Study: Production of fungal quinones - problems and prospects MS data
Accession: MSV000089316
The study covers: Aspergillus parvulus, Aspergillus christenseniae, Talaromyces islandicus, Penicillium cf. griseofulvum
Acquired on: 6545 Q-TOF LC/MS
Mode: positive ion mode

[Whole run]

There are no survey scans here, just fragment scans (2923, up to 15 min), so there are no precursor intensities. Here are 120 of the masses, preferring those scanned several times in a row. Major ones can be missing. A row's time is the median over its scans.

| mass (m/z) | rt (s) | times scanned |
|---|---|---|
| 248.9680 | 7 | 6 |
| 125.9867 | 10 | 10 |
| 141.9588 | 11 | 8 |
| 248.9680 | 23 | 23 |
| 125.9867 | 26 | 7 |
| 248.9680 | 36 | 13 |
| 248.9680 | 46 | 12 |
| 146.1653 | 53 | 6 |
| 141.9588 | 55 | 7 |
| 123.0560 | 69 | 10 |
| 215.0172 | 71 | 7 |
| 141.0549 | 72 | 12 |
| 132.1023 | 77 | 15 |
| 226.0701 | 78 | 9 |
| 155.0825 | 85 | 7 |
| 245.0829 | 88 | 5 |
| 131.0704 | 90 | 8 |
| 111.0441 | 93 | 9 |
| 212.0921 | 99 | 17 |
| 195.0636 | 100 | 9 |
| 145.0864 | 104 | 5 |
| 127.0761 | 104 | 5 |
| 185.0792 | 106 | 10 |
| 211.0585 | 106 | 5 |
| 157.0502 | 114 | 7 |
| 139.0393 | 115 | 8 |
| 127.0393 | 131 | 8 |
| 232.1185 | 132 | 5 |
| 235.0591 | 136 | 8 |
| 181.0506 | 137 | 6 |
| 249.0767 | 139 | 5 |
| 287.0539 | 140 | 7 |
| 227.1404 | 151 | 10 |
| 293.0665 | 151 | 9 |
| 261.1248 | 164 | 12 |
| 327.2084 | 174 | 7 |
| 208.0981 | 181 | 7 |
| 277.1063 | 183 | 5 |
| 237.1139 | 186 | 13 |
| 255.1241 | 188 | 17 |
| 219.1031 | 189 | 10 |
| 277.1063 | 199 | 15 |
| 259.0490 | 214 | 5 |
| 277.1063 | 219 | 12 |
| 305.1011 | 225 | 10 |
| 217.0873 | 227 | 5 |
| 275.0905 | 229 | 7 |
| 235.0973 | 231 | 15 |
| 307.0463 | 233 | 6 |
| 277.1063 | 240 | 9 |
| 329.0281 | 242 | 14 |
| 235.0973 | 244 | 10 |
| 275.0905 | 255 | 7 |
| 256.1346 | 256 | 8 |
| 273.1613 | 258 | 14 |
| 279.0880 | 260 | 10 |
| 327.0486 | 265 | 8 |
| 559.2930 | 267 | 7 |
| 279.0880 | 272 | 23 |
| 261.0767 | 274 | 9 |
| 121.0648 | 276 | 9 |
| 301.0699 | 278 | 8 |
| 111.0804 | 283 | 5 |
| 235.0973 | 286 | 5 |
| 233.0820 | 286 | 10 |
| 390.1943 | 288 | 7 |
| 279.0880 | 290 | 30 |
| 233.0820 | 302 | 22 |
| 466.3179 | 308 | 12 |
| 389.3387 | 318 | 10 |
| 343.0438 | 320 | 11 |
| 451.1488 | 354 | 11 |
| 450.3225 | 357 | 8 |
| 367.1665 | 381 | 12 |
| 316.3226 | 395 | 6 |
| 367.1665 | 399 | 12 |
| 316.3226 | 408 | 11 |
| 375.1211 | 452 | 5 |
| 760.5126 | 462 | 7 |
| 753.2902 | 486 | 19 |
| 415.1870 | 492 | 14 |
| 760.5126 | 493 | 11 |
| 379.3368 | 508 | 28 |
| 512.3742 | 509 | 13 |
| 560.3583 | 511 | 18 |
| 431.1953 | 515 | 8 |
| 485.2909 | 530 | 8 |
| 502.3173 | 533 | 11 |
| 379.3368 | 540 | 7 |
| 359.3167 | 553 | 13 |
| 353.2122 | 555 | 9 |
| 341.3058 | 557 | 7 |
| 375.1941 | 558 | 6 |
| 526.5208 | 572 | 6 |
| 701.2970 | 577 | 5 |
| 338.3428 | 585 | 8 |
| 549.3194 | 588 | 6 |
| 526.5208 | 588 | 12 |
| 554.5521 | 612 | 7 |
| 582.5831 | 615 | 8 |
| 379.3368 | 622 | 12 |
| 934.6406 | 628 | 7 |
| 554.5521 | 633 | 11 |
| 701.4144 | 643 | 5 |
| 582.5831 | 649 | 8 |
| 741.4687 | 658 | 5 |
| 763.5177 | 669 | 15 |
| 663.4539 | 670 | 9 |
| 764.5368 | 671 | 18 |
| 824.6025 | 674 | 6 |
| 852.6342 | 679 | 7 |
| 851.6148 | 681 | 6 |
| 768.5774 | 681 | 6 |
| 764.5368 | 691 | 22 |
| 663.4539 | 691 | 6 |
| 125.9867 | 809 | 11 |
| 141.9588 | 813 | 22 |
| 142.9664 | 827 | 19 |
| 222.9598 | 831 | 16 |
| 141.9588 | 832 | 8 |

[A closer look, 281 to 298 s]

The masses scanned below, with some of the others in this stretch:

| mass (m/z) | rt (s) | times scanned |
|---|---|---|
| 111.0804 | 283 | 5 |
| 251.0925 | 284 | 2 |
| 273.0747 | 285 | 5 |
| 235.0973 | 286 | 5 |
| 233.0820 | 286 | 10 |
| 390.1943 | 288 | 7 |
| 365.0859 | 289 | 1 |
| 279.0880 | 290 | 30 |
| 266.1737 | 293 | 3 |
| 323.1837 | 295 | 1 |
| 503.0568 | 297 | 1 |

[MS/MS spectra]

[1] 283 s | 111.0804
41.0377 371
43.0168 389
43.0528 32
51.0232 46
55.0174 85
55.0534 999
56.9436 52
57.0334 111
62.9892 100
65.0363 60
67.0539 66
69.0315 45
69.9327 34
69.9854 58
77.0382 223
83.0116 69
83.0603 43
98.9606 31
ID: Peaks explained: 55.0534 C4H7+, 43.0168 C2H3O+, 41.0377 C3H5+. C7H11O+; most likely C7H10O as [M+H]+. No structure assigned.

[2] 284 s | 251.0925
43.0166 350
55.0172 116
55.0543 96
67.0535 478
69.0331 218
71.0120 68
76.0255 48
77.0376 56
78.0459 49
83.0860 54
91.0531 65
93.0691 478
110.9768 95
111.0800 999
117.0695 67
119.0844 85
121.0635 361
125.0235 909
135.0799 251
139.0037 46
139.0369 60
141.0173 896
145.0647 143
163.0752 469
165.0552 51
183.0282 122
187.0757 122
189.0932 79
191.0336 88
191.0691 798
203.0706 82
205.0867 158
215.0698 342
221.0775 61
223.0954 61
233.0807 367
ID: Assigned ions: 125.0235 C6H5O3+, 111.0800 C7H11O+. C13H15O5+; most likely C13H14O5 as [M+H]+. No structure assigned.

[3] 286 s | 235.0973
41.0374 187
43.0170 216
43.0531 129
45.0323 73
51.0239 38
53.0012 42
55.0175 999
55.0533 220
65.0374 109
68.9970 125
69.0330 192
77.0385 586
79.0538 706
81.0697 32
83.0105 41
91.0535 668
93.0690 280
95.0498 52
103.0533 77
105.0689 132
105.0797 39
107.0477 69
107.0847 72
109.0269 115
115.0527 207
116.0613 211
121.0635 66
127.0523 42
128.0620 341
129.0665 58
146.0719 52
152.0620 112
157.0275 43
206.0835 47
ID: Fragments: 93.0690 C7H9+, 91.0535 C7H7+, 79.0538 C6H7+, 77.0385 C6H5+, 55.0533 C4H7+, 55.0175 C3H3O+. The ion is C13H15O4+.

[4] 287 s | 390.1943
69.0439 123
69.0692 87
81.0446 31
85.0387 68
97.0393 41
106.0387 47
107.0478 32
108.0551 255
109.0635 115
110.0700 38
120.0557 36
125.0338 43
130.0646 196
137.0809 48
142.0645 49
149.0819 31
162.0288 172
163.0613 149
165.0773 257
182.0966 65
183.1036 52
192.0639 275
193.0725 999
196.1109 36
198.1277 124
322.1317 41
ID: Fragment formulas: 193.0725 C8H9N4O2+, 165.0773 C7H9N4O+, 163.0613 C7H7N4O+, 162.0288 C7H4N3O2+, 130.0646 C9H8N+, 108.0551 C5H6N3+. Level 2: Roquefortine C | C22H23N5O2 | [M+H]+ | C=CC(C)(C)C12CC3C(=O)NC(=Cc4cnc[nH]4)C(=O)N3C1Nc1ccccc12 Ambiguous: C=CC(C)(C)C12Cc3c(O)nc(Cc4c[nH]cn4)c(=O)n3C1Nc1ccccc12 fits too. Class: Organoheterocyclic compounds > Indoles and derivatives.

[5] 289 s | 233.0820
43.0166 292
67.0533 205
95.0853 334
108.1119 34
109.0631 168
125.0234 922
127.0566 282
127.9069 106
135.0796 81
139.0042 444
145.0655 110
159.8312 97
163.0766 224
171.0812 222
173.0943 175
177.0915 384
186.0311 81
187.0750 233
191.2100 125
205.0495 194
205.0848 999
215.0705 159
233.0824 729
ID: Comes out with scan 2, and the two masses fit one molecule, C13H14O5, as [M+H]+ there and [M+H-H2O]+ here. Without that clue: Neutral losses: H2O to 215.0705, CO to 205.0848, C2H4 to 205.0495, CH2O2 to 187.0750. Low-mass fragments fit 125.0234 C6H5O3+, 95.0853 C7H11+, 67.0533 C5H7+.

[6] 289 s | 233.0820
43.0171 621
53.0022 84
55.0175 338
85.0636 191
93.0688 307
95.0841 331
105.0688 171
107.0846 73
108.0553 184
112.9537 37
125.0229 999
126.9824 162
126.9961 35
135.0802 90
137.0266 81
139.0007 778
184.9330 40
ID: Appears at about the same time as scan 2, and together they fit one molecule, C13H14O5, as [M+H]+ there and [M+H-H2O]+ here. That would make the ion C13H13O4+.

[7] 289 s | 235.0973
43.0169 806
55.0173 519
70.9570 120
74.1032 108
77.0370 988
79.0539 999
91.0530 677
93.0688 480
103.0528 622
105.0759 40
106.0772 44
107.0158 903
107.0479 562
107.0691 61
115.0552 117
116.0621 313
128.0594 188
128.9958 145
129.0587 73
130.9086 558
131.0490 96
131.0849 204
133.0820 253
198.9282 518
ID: Assigned ions: 103.0528 C8H7+, 91.0530 C7H7+, 79.0539 C6H7+, 43.0169 C2H3O+. C13H15O4+; most likely C13H14O4 as [M+H]+. No structure assigned.
Possible structures for C13H14O4 [M+H]+ (probability):
14% 2-phenyl-4,4a,8,8a-tetrahydropyrano[3,2-d][1,3]dioxin-8-ol, OC1C=COC2COC(c3ccccc3)OC12
86% not listed

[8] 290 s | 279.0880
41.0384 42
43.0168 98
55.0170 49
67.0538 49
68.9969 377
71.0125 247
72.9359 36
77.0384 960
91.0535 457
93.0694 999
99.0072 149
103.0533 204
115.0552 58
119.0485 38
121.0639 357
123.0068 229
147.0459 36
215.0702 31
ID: Assigned product ions: 93.0694 C7H9+, 91.0535 C7H7+, 77.0384 C6H5+. C14H15O6+; most likely C14H14O6 as [M+H]+. No structure assigned.

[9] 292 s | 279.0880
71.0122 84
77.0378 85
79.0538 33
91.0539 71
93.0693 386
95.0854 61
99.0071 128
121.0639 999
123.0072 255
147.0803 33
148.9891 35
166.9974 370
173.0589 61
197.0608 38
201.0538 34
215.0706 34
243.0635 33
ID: Fragment formulas: 121.0639 C8H9O+, 99.0071 C4H3O3+, 93.0693 C7H9+. C14H15O6+; most likely C14H14O6 as [M+H]+. No structure assigned.

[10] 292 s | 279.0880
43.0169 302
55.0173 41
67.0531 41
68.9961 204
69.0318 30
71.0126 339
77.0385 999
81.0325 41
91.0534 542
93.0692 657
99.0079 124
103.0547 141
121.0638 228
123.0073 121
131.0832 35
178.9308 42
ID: Fragments: 93.0692 C7H9+, 77.0385 C6H5+. C14H15O6+; most likely C14H14O6 as [M+H]+. No structure assigned.

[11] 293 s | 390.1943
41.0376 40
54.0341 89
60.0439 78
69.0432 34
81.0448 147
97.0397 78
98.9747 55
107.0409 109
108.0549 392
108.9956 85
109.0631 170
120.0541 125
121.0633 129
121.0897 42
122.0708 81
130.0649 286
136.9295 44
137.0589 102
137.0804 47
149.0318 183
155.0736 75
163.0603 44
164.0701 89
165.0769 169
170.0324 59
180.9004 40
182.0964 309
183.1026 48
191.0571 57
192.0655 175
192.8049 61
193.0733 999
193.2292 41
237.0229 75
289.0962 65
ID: Assigned ions: 182.0964 C13H12N+, 130.0649 C9H8N+, 108.0549 C5H6N3+. [M+H]+ of C22H23N5O2, probably Roquefortine C, C=CC(C)(C)C12CC3C(O)=NC(=Cc4cnc[nH]4)C(=O)N3C1Nc1ccccc12. Class: Indoles and derivatives.
Possible structures for C22H23N5O2 [M+H]+ (probability):
73% Roquefortine C, C=CC(C)(C)C12CC3C(O)=NC(=Cc4cnc[nH]4)C(=O)N3C1Nc1ccccc12
3% C=CC(C)C12c3ccccc3NC1N1C(=O)C(=Cc3cnc[nH]3)NC(=O)C1C2C
3% CC(C)=CCn1cc(CC2NC(=O)C(=Cc3cnc[nH]3)NC2=O)c2ccccc21
21% not listed

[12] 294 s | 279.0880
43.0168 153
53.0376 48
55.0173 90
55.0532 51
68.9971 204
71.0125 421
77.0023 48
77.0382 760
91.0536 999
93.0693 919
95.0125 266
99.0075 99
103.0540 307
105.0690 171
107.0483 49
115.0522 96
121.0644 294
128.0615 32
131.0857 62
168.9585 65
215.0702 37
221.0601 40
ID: C14H15O6+; most likely C14H14O6 as [M+H]+. No structure assigned.

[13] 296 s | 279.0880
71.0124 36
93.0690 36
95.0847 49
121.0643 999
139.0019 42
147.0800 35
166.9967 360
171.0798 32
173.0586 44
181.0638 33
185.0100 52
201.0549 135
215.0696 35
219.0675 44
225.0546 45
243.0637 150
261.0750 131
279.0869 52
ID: Fragment formulas: 261.0750 C14H13O5+, 243.0637 C14H11O4+, 225.0546 C14H9O3+, 201.0549 C12H9O3+, 121.0643 C8H9O+, 95.0847 C7H11+. C14H15O6+; most likely C14H14O6 as [M+H]+. No structure assigned.
Possible structures for C14H14O6 [M+H]+ (probability):
12% CC=CC=CC=CC(O)=C1C(=O)OC(CC(=O)O)C1=O (in silico)
88% not listed

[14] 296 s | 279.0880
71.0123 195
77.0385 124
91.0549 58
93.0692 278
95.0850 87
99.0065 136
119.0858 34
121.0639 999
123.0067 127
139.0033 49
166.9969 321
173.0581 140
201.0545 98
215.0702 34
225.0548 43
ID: Assigned ions: 121.0639 C8H9O+, 93.0692 C7H9+. C14H15O6+; most likely C14H14O6 as [M+H]+. No structure assigned.

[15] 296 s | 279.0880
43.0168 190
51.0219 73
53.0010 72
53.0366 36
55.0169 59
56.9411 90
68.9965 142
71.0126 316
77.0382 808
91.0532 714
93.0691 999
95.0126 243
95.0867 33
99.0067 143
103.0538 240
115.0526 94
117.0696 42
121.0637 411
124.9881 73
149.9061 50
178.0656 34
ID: Peaks explained: 121.0637 C8H9O+, 93.0691 C7H9+, 91.0532 C7H7+, 77.0382 C6H5+. C14H15O6+; most likely C14H14O6 as [M+H]+. No structure assigned.

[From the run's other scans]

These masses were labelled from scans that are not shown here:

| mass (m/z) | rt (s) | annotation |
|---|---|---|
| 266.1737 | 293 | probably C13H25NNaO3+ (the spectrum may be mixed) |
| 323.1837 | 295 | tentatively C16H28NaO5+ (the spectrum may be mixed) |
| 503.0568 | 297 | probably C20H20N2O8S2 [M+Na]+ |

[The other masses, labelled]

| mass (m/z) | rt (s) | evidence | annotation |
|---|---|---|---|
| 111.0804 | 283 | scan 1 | probably C7H10O [M+H]+ |
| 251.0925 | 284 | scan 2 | probably C13H14O5 [M+H]+ |
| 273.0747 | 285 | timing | probably [M+Na]+ of the molecule that gives 251.0925 (C13H14O5) |
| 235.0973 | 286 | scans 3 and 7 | probably C13H14O4 [M+H]+ |
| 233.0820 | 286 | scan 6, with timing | probably [M+H-H2O]+ of the molecule that gives 251.0925 (C13H14O5) |
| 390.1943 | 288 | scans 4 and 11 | putatively Roquefortine C or an isomer, C22H23N5O2 [M+H]+ |
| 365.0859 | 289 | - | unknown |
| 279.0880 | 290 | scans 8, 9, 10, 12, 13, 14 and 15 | probably C14H14O6 [M+H]+ |

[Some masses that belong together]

- At 284 s, 3 masses probably come from one molecule, C13H14O5: 251.0925 [M+H]+, 273.0747 [M+Na]+ and 233.0820 [M+H-H2O]+.